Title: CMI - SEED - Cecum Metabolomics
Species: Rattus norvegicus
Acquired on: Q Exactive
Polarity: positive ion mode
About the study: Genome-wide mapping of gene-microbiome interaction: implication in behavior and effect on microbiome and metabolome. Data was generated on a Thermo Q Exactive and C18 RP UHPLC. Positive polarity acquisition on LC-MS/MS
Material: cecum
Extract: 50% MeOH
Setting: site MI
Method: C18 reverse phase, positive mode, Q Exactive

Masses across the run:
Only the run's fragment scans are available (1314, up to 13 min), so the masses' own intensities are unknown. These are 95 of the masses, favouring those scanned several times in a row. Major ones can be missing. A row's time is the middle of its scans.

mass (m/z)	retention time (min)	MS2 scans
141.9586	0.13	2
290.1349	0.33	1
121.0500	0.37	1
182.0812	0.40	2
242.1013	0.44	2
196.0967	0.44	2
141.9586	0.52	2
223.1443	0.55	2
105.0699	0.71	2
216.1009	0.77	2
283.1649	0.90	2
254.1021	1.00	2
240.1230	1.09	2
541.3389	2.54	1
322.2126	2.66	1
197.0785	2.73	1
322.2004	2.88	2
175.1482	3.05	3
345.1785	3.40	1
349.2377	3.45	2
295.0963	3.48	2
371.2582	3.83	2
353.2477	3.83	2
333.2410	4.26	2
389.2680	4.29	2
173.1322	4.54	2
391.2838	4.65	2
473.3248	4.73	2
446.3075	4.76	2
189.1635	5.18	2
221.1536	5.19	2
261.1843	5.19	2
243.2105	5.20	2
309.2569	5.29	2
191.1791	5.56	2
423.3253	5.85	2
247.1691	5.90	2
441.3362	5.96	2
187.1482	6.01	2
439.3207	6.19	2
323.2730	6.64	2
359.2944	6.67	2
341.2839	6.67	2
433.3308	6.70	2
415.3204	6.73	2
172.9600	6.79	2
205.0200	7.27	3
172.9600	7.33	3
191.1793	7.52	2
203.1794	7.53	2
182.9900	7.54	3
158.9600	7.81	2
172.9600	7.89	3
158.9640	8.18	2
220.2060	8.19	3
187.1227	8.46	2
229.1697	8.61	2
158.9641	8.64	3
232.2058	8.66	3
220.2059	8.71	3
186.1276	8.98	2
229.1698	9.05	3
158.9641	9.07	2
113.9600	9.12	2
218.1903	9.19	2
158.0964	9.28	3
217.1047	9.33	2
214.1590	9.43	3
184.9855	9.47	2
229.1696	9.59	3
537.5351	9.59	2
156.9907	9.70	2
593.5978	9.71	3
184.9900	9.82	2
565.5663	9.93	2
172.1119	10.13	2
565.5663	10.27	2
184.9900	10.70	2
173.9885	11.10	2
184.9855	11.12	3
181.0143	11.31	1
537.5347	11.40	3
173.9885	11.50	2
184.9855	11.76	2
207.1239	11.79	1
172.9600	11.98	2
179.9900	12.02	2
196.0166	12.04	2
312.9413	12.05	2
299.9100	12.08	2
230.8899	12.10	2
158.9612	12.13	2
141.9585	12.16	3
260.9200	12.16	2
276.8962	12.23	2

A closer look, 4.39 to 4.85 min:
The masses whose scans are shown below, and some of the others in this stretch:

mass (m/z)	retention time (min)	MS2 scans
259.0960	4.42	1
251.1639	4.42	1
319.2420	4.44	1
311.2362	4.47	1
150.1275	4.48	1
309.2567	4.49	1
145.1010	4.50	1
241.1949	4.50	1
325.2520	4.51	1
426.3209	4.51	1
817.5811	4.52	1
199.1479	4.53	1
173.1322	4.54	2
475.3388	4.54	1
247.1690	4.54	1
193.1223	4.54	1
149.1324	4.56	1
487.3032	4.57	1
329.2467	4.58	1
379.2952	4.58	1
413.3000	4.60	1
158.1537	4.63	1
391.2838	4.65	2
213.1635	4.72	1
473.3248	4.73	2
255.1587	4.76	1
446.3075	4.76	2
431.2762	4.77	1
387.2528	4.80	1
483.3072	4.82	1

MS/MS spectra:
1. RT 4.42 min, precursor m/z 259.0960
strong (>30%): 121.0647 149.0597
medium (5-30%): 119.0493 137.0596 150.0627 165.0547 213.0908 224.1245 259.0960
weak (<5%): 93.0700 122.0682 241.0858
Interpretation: Best structure, with high confidence: O-Desmethylangolensin, CC(C(=O)c1ccc(O)cc1O)c1ccc(O)cc1 (C15H14O4, [M+H]+). Likely class: Stilbenes.
Peak assignments: 119.0493 = C8H7O+ | 121.0647 = C8H9O+ | 137.0596 = C8H9O2+ | 149.0597 = C9H9O2+ | 165.0547 = C9H9O3+ (C6H6O lost) | 213.0908 = C14H13O2+ (CH2O2 lost) | 241.0858 = C15H13O3+ (H2O lost) | 259.0960 = precursor
Ranked candidates for C15H14O4 [M+H]+: O-Desmethylangolensin, CC(C(=O)c1ccc(O)cc1O)c1ccc(O)cc1, p=0.97 | other, p=0.03

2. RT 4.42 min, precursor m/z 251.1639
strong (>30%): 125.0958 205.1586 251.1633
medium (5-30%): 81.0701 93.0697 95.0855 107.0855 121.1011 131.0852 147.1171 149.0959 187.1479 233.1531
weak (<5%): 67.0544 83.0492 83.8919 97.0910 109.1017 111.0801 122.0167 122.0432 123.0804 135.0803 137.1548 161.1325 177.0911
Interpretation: Likely formula C15H22O3 ([M+H]+, ion C15H23O3+).
Peak assignments: 67.0544 = C5H7+ | 81.0701 = C6H9+ | 83.0492 = C5H7O+ | 93.0697 = C7H9+ | 95.0855 = C7H11+ | 107.0855 = C8H11+ | 109.1017 = C8H13+ | 111.0801 = C7H11O+ | 121.1011 = C9H13+ | 123.0804 = C8H11O+ | 125.0958 = C8H13O+ | 131.0852 = C10H11+ | 135.0803 = C9H11O+ | 147.1171 = C11H15+ | 149.0959 = C10H13O+ | 161.1325 = C12H17+ (C3H6O3 lost) | 177.0911 = C11H13O2+ (C4H10O lost) | 187.1479 = C14H19+ (CH2O2 + H2O lost) | 205.1586 = C14H21O+ (CH2O2 lost) | 233.1531 = C15H21O2+ (H2O lost) | 251.1633 = precursor

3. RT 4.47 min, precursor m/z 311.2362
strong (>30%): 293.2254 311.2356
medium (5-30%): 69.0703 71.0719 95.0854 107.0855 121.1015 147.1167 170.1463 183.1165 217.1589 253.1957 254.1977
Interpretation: The ion is C22H31O+. Likely class: Steroids and steroid derivatives.
Peak assignments: 69.0703 = C5H9+ | 95.0854 = C7H11+ | 107.0855 = C8H11+ | 121.1015 = C9H13+ | 147.1167 = C11H15+ | 183.1165 = C14H15+ | 217.1589 = C15H21O+ (C7H10 lost) | 253.1957 = C19H25+ (C3H6O lost) | 293.2254 = C22H29+ (H2O lost) | 311.2356 = precursor

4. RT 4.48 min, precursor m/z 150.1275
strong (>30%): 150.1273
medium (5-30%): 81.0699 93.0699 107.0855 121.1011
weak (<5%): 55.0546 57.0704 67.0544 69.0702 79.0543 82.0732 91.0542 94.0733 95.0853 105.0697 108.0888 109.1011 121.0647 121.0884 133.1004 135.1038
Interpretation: The ion is C10H16N+.
Peak assignments: 55.0546 = C4H7+ (C6H9N lost) | 57.0704 = C4H9+ (C6H7N lost) | 67.0544 = C5H7+ (C5H9N lost) | 69.0702 = C5H9+ (C5H7N lost) | 79.0543 = C6H7+ (C4H9N lost) | 81.0699 = C6H9+ (C4H7N lost) | 91.0542 = C7H7+ (C3H9N lost) | 93.0699 = C7H9+ (C3H7N lost) | 95.0853 = C7H11+ (C3H5N lost) | 105.0697 = C8H9+ (C2H7N lost) | 107.0855 = C8H11+ (C2H5N lost) | 109.1011 = C8H13+ (C2H3N lost) | 121.0884 = C8H11N+• | 121.1011 = C9H13+ (CH3N lost) | 133.1004 = C10H13+ (NH3 lost) | 135.1038 = C9H13N+• | 150.1273 = precursor

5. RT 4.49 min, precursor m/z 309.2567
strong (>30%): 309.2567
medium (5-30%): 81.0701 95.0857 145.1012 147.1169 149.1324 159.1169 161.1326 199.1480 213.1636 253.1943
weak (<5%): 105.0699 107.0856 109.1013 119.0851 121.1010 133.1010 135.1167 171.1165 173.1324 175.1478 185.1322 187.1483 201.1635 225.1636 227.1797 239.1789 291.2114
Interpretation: The ion is C23H33+. Another ion of the same compound would help confirm this.
Peak assignments: 81.0701 = C6H9+ | 95.0857 = C7H11+ | 105.0699 = C8H9+ | 107.0856 = C8H11+ | 109.1013 = C8H13+ | 119.0851 = C9H11+ | 121.1010 = C9H13+ | 133.1010 = C10H13+ | 135.1167 = C10H15+ | 145.1012 = C11H13+ | 147.1169 = C11H15+ | 149.1324 = C11H17+ | 159.1169 = C12H15+ | 161.1326 = C12H17+ | 171.1165 = C13H15+ | 173.1324 = C13H17+ | 175.1478 = C13H19+ | 185.1322 = C14H17+ | 187.1483 = C14H19+ | 199.1480 = C15H19+ | 201.1635 = C15H21+ | 213.1636 = C16H21+ (C7H12 lost) | 225.1636 = C17H21+ (C6H12 lost) | 227.1797 = C17H23+ (C6H10 lost) | 239.1789 = C18H23+ (C5H10 lost) | 253.1943 = C19H25+ (C4H8 lost) | 309.2567 = precursor

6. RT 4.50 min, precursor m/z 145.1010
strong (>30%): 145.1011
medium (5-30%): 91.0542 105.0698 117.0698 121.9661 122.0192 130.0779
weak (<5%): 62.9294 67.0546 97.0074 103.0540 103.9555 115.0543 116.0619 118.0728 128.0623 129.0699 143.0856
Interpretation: The ion is C11H13+.
Peak assignments: 67.0546 = C5H7+ (C6H6 lost) | 91.0542 = C7H7+ (C4H6 lost) | 103.0540 = C8H7+ (C3H6 lost) | 105.0698 = C8H9+ (C3H4 lost) | 115.0543 = C9H7+ (C2H6 lost) | 117.0698 = C9H9+ (C2H4 lost) | 129.0699 = C10H9+ (CH4 lost) | 130.0779 = C10H10+• | 145.1011 = precursor

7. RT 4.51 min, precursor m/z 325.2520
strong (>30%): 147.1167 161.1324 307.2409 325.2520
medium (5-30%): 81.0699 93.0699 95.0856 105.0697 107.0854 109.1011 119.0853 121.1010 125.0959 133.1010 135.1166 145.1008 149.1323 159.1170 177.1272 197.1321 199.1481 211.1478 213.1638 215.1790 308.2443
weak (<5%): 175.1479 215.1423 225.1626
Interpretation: The ion is C23H33O+.
Peak assignments: 81.0699 = C6H9+ | 93.0699 = C7H9+ | 95.0856 = C7H11+ | 105.0697 = C8H9+ | 107.0854 = C8H11+ | 109.1011 = C8H13+ | 119.0853 = C9H11+ | 121.1010 = C9H13+ | 125.0959 = C8H13O+ | 133.1010 = C10H13+ | 135.1166 = C10H15+ | 145.1008 = C11H13+ | 147.1167 = C11H15+ | 149.1323 = C11H17+ | 159.1170 = C12H15+ | 161.1324 = C12H17+ | 175.1479 = C13H19+ | 177.1272 = C12H17O+ | 197.1321 = C15H17+ | 199.1481 = C15H19+ | 211.1478 = C16H19+ | 213.1638 = C16H21+ | 215.1423 = C15H19O+ | 215.1790 = C16H23+ | 307.2409 = C23H31+ (H2O lost) | 325.2520 = precursor
Ranked candidates: CC12CCC(O)CC1=CCC1C2CCC2(C)C1CC1CCCC(=O)C12 as [M+H-H2O]+, p=0.06 | CC12CCC(O)CC1CCC1C2CCC23CC4CC4C(=O)C2CCC13 as [M+H-H2O]+, p=0.05 | CC12CCC3C(C(=O)CC4CC(O)CCC43C)C1CCC2CCCC=O as [M+H-2H2O]+, p=0.03 | other, p=0.86

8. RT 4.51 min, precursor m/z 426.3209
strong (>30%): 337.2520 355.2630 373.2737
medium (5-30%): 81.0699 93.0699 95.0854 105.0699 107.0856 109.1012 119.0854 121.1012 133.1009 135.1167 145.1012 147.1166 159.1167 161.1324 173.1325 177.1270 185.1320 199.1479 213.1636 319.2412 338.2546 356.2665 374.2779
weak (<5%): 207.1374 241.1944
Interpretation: [M+NH4]+ of C24H40O5, probably Muricholic acid, CC(CCC(=O)O)C1CCC2C3C(O)C(O)C4CC(O)CCC4(C)C3CCC12C.
Peak assignments: 81.0699 = C6H9+ | 93.0699 = C7H9+ | 95.0854 = C7H11+ | 105.0699 = C8H9+ | 107.0856 = C8H11+ | 109.1012 = C8H13+ | 119.0854 = C9H11+ | 121.1012 = C9H13+ | 133.1009 = C10H13+ | 135.1167 = C10H15+ | 145.1012 = C11H13+ | 147.1166 = C11H15+ | 159.1167 = C12H15+ | 161.1324 = C12H17+ | 173.1325 = C13H17+ | 177.1270 = C12H17O+ | 185.1320 = C14H17+ | 199.1479 = C15H19+ | 207.1374 = C13H19O2+ | 213.1636 = C16H21+ | 337.2520 = C24H33O+ | 355.2630 = C24H35O2+ | 373.2737 = C24H37O3+ (2 H2O + NH3 lost)
Ranked candidates for C24H40O5 [M+NH4]+: Muricholic acid, CC(CCC(=O)O)C1CCC2C3C(O)C(O)C4CC(O)CCC4(C)C3CCC12C, p=0.73 | CC(CCC(=O)O)C1CCC2C3C(O)CC4CC(O)CCC4(C)C3C(O)CC12C, p=0.05 | other, p=0.22

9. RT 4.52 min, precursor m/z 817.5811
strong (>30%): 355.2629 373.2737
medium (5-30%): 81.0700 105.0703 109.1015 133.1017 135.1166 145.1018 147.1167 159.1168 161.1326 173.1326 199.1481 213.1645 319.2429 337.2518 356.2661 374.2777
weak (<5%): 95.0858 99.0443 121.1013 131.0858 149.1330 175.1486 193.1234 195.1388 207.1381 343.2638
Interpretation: Comes out with scan 8, and together they fit one molecule, C24H40O5, as [M+NH4]+ there and [2M+H]+ here. That would make the ion C48H81O10+.
Peak assignments: 81.0700 = C6H9+ | 95.0858 = C7H11+ | 105.0703 = C8H9+ | 109.1015 = C8H13+ | 121.1013 = C9H13+ | 133.1017 = C10H13+ | 135.1166 = C10H15+ | 145.1018 = C11H13+ | 147.1167 = C11H15+ | 149.1330 = C11H17+ | 159.1168 = C12H15+ | 161.1326 = C12H17+ | 173.1326 = C13H17+ | 175.1486 = C13H19+ | 199.1481 = C15H19+ | 207.1381 = C13H19O2+ | 213.1645 = C16H21+ | 319.2429 = C24H31+ | 337.2518 = C24H33O+ | 355.2629 = C24H35O2+ | 373.2737 = C24H37O3+

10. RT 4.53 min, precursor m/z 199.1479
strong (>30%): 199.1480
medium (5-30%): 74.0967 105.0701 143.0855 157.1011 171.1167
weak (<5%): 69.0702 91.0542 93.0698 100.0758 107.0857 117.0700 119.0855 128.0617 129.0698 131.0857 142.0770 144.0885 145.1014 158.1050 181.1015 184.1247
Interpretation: The ion is C15H19+. May be an in-source fragment.
Peak assignments: 91.0542 = C7H7+ | 93.0698 = C7H9+ | 105.0701 = C8H9+ (C7H10 lost) | 107.0857 = C8H11+ (C7H8 lost) | 119.0855 = C9H11+ (C6H8 lost) | 129.0698 = C10H9+ (C5H10 lost) | 131.0857 = C10H11+ (C5H8 lost) | 143.0855 = C11H11+ (C4H8 lost) | 157.1011 = C12H13+ (C3H6 lost) | 171.1167 = C13H15+ (C2H4 lost) | 184.1247 = C14H16+• | 199.1480 = precursor

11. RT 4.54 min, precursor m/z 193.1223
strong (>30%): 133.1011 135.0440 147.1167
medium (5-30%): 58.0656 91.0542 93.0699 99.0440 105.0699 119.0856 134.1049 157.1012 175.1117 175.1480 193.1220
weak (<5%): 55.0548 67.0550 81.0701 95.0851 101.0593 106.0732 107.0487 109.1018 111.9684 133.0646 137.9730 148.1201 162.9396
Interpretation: The ion is C12H17O2+.
Peak assignments: 91.0542 = C7H7+ | 93.0699 = C7H9+ | 99.0440 = C5H7O2+ (C7H10 lost) | 105.0699 = C8H9+ (C4H8O2 lost) | 119.0856 = C9H11+ (C3H6O2 lost) | 133.1011 = C10H13+ (C2H4O2 lost) | 135.0440 = C8H7O2+ (C4H10 lost) | 147.1167 = C11H15+ (CH2O2 lost) | 157.1012 = C12H13+ (2 H2O lost) | 175.1117 = C12H15O+ (H2O lost) | 193.1220 = precursor

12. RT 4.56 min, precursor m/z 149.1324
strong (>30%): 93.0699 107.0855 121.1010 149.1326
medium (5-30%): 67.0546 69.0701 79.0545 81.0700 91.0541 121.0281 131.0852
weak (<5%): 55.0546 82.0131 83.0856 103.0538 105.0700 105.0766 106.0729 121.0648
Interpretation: The ion is C11H17+.
Peak assignments: 55.0546 = C4H7+ (C7H10 lost) | 67.0546 = C5H7+ (C6H10 lost) | 69.0701 = C5H9+ (C6H8 lost) | 79.0545 = C6H7+ (C5H10 lost) | 81.0700 = C6H9+ (C5H8 lost) | 91.0541 = C7H7+ (C4H10 lost) | 93.0699 = C7H9+ (C4H8 lost) | 105.0700 = C8H9+ (C3H8 lost) | 107.0855 = C8H11+ (C3H6 lost) | 121.1010 = C9H13+ (C2H4 lost) | 149.1326 = precursor

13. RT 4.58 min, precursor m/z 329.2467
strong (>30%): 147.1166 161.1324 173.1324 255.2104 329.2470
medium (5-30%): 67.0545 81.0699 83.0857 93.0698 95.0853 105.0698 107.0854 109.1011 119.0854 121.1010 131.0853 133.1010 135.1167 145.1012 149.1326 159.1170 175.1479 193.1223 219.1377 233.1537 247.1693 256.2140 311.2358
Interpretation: The ion is C22H33O2+. Likely class: Steroids and steroid derivatives.
Peak assignments: 67.0545 = C5H7+ | 81.0699 = C6H9+ | 83.0857 = C6H11+ | 93.0698 = C7H9+ | 95.0853 = C7H11+ | 105.0698 = C8H9+ | 107.0854 = C8H11+ | 109.1011 = C8H13+ | 119.0854 = C9H11+ | 121.1010 = C9H13+ | 131.0853 = C10H11+ | 133.1010 = C10H13+ | 135.1167 = C10H15+ | 145.1012 = C11H13+ | 147.1166 = C11H15+ | 149.1326 = C11H17+ | 159.1170 = C12H15+ | 161.1324 = C12H17+ | 173.1324 = C13H17+ | 175.1479 = C13H19+ | 193.1223 = C12H17O2+ | 219.1377 = C14H19O2+ | 233.1537 = C15H21O2+ (C7H12 lost) | 247.1693 = C16H23O2+ (C6H10 lost) | 255.2104 = C19H27+ (C3H6O2 lost) | 311.2358 = C22H31O+ (H2O lost) | 329.2470 = precursor

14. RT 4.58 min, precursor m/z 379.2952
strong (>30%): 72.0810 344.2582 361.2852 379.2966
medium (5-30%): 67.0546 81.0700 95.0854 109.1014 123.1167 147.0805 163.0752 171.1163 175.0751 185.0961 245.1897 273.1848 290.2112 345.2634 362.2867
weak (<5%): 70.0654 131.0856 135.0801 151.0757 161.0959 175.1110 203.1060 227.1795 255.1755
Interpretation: Likely formula C22H38N2O3 ([M+H]+, ion C22H39N2O3+).
Peak assignments: 67.0546 = C5H7+ | 70.0654 = C4H8N+ | 72.0810 = C4H10N+ | 81.0700 = C6H9+ | 95.0854 = C7H11+ | 109.1014 = C8H13+ | 123.1167 = C9H15+ | 131.0856 = C10H11+ | 147.0805 = C10H11O+ | 151.0757 = C9H11O2+ | 163.0752 = C10H11O2+ | 171.1163 = C13H15+ | 175.0751 = C11H11O2+ | 175.1110 = C12H15O+ | 185.0961 = C13H13O+ | 203.1060 = C13H15O2+ | 245.1897 = C17H25O+ | 290.2112 = C18H28NO2+ (C4H11NO lost) | 344.2582 = C22H34NO2+ (H2O + NH3 lost) | 361.2852 = C22H37N2O2+ (H2O lost) | 379.2966 = precursor

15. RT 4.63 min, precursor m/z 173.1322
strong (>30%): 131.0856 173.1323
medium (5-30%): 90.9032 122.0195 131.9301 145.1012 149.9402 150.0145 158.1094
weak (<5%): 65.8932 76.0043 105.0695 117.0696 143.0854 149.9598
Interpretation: The ion is C13H17+.
Peak assignments: 105.0695 = C8H9+ (C5H8 lost) | 117.0696 = C9H9+ (C4H8 lost) | 131.0856 = C10H11+ (C3H6 lost) | 143.0854 = C11H11+ (C2H6 lost) | 145.1012 = C11H13+ (C2H4 lost) | 158.1094 = C12H14+• | 173.1323 = precursor
Ranked candidates for C13H18O [M+H-H2O]+: 4,6,7-trimethyl-1,2,3,4-tetrahydronaphthalen-1-ol, Cc1cc2c(cc1C)C(O)CCC2C, p=0.10 | 2,2,4,7-tetramethyl-1,3-dihydroinden-1-ol, Cc1ccc(C)c2c1CC(C)(C)C2O, p=0.04 | other, p=0.86

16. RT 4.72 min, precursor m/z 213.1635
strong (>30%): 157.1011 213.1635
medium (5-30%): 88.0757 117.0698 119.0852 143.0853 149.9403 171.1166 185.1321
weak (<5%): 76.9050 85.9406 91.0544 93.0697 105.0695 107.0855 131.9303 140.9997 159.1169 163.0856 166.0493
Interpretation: The ion is C16H21+.
Peak assignments: 91.0544 = C7H7+ | 93.0697 = C7H9+ | 105.0695 = C8H9+ | 107.0855 = C8H11+ | 117.0698 = C9H9+ (C7H12 lost) | 119.0852 = C9H11+ (C7H10 lost) | 143.0853 = C11H11+ (C5H10 lost) | 157.1011 = C12H13+ (C4H8 lost) | 159.1169 = C12H15+ (C4H6 lost) | 171.1166 = C13H15+ (C3H6 lost) | 185.1321 = C14H17+ (C2H4 lost) | 213.1635 = precursor
Ranked candidates for C16H22O [M+H-H2O]+: 1,1,4a-trimethyl-3,4,9,9a-tetrahydro-2H-fluoren-9-ol, CC1(C)CCCC2(C)c3ccccc3C(O)C12, p=0.08 | 1,4a-dimethyl-2,3,4,9,10,10a-hexahydrophenanthren-1-ol, CC1(O)CCCC2(C)c3ccccc3CCC12, p=0.06 | 2,4a-dimethyl-1,3,4,9,10,10a-hexahydrophenanthren-2-ol, CC1(O)CCC2(C)c3ccccc3CCC2C1, p=0.05 | other, p=0.81

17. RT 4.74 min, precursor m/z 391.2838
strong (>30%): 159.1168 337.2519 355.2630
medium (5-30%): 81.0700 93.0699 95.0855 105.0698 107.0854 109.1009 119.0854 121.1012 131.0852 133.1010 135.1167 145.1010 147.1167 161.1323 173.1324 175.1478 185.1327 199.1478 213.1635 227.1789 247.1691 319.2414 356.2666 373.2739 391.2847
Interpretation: Likely formula C24H38O4 ([M+H]+, ion C24H39O4+). Likely class: Steroids and steroid derivatives.
Peak assignments: 81.0700 = C6H9+ | 93.0699 = C7H9+ | 95.0855 = C7H11+ | 105.0698 = C8H9+ | 107.0854 = C8H11+ | 109.1009 = C8H13+ | 119.0854 = C9H11+ | 121.1012 = C9H13+ | 131.0852 = C10H11+ | 133.1010 = C10H13+ | 135.1167 = C10H15+ | 145.1010 = C11H13+ | 147.1167 = C11H15+ | 159.1168 = C12H15+ | 161.1323 = C12H17+ | 173.1324 = C13H17+ | 175.1478 = C13H19+ | 185.1327 = C14H17+ | 199.1478 = C15H19+ | 213.1635 = C16H21+ | 227.1789 = C17H23+ | 247.1691 = C16H23O2+ | 319.2414 = C24H31+ | 337.2519 = C24H33O+ (3 H2O lost) | 355.2630 = C24H35O2+ (2 H2O lost) | 373.2739 = C24H37O3+ (H2O lost) | 391.2847 = precursor
Ranked candidates for C24H38O4 [M+H]+: CC(CCC(=O)O)C1CCC2C3CC(=O)C4CC(O)CCC4(C)C3CCC12C, p=0.09 | 3beta,7beta-Dihydroxychol-5-en-24-oic Acid, CC(CCC(=O)O)C1CCC2C3C(O)C=C4CC(O)CCC4(C)C3CCC12C, p=0.05 | other, p=0.86

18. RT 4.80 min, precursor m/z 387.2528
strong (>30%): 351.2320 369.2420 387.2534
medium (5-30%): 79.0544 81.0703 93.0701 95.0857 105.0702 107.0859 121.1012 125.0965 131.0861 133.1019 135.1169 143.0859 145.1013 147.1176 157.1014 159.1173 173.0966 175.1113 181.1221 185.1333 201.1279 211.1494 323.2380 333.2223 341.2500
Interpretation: The ion is C24H35O4+. Likely class: Steroids and steroid derivatives.
Peak assignments: 79.0544 = C6H7+ | 81.0703 = C6H9+ | 93.0701 = C7H9+ | 95.0857 = C7H11+ | 105.0702 = C8H9+ | 107.0859 = C8H11+ | 121.1012 = C9H13+ | 125.0965 = C8H13O+ | 131.0861 = C10H11+ | 133.1019 = C10H13+ | 135.1169 = C10H15+ | 143.0859 = C11H11+ | 145.1013 = C11H13+ | 147.1176 = C11H15+ | 157.1014 = C12H13+ | 159.1173 = C12H15+ | 173.0966 = C12H13O+ | 175.1113 = C12H15O+ | 181.1221 = C11H17O2+ | 185.1333 = C14H17+ | 201.1279 = C14H17O+ | 323.2380 = C23H31O+ (CH2O2 + H2O lost) | 333.2223 = C24H29O+ (3 H2O lost) | 351.2320 = C24H31O2+ (2 H2O lost) | 369.2420 = C24H33O3+ (H2O lost) | 387.2534 = precursor
Ranked candidates: CC(C=CC(=O)O)C1CCC2C3C(=O)C=C4CC(O)CCC4(C)C3CCC12C as [M+H]+ (in silico), p=0.13 | 6,7-diketolithocholic acid, CC(CCC(=O)O)C1CCC2C3C(=O)C(=O)C4CC(O)CCC4(C)C3CCC12C as [M+H-H2O]+, p=0.10 | CC12CCC(O)CC1=CC(=O)C1C2CCC2(C)C1CC(=O)C2C1CCCCO1 as [M+H]+, p=0.05 | 2beta,3beta-Dihydroxy-6-oxo-5alpha-chol-7-en-24-oic acid, CC(CCC(=O)O)C1CCC2C3=CC(=O)C4CC(O)C(O)CC4(C)C3CCC21C as [M+H-H2O]+, p=0.05 | other, p=0.67

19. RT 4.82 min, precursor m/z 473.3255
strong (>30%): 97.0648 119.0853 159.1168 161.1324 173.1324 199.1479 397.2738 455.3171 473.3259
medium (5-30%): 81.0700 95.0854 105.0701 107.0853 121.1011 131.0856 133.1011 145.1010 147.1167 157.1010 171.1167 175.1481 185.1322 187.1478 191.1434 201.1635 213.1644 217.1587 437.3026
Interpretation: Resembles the [M+H-H2O]+ spectrum of Asiatic Acid (CC1CCC2(C(=O)O)CCC3(C)C(=CCC4C5(C)CC(O)C(O)C(C)(CO)C5CCC43C)C2C1C, m/z 471.3469); the precursor differs by +O -CH2. Ion formula C29H45O5+. The formula is firmer than the structure.
Peak assignments: 81.0700 = C6H9+ | 95.0854 = C7H11+ | 97.0648 = C6H9O+ | 105.0701 = C8H9+ | 107.0853 = C8H11+ | 119.0853 = C9H11+ | 121.1011 = C9H13+ | 131.0856 = C10H11+ | 133.1011 = C10H13+ | 145.1010 = C11H13+ | 147.1167 = C11H15+ | 157.1010 = C12H13+ | 159.1168 = C12H15+ | 161.1324 = C12H17+ | 171.1167 = C13H15+ | 173.1324 = C13H17+ | 175.1481 = C13H19+ | 187.1478 = C14H19+ | 191.1434 = C13H19O+ | 199.1479 = C15H19+ | 201.1635 = C15H21+ | 213.1644 = C16H21+ | 217.1587 = C15H21O+ | 455.3171 = C29H43O4+ (H2O lost) | 473.3259 = precursor

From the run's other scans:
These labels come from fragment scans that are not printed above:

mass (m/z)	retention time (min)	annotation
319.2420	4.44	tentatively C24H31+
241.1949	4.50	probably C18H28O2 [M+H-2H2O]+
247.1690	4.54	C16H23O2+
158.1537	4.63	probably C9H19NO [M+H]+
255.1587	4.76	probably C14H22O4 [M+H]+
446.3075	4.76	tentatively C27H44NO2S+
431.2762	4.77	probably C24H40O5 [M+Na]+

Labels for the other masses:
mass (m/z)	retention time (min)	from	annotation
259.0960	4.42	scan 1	O-Desmethylangolensin, C15H14O4 [M+H]+
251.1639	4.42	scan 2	probably C15H22O3 [M+H]+
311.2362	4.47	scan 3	C22H31O+
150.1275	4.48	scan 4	C10H16N+
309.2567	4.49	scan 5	probably C23H33+
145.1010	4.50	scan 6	C11H13+
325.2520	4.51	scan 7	C23H33O+
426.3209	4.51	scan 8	likely Muricholic acid, C24H40O5 [M+NH4]+
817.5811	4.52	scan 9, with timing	probably [2M+H]+ of the molecule that gives 426.3209 (likely Muricholic acid)
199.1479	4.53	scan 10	C15H19+
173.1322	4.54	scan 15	C13H17+
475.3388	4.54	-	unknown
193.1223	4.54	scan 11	C12H17O2+
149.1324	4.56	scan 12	C11H17+
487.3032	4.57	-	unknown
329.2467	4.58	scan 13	C22H33O2+
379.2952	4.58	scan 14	probably C22H38N2O3 [M+H]+
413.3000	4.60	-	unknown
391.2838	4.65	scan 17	probably C24H38O4 [M+H]+
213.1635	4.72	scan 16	C16H21+
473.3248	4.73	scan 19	C29H45O5+
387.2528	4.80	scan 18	C24H35O4+
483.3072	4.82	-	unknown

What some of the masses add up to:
- At 4.51 min, 2 masses probably come from one molecule, likely Muricholic acid (C24H40O5): 426.3209 [M+NH4]+ and 817.5811 [2M+H]+.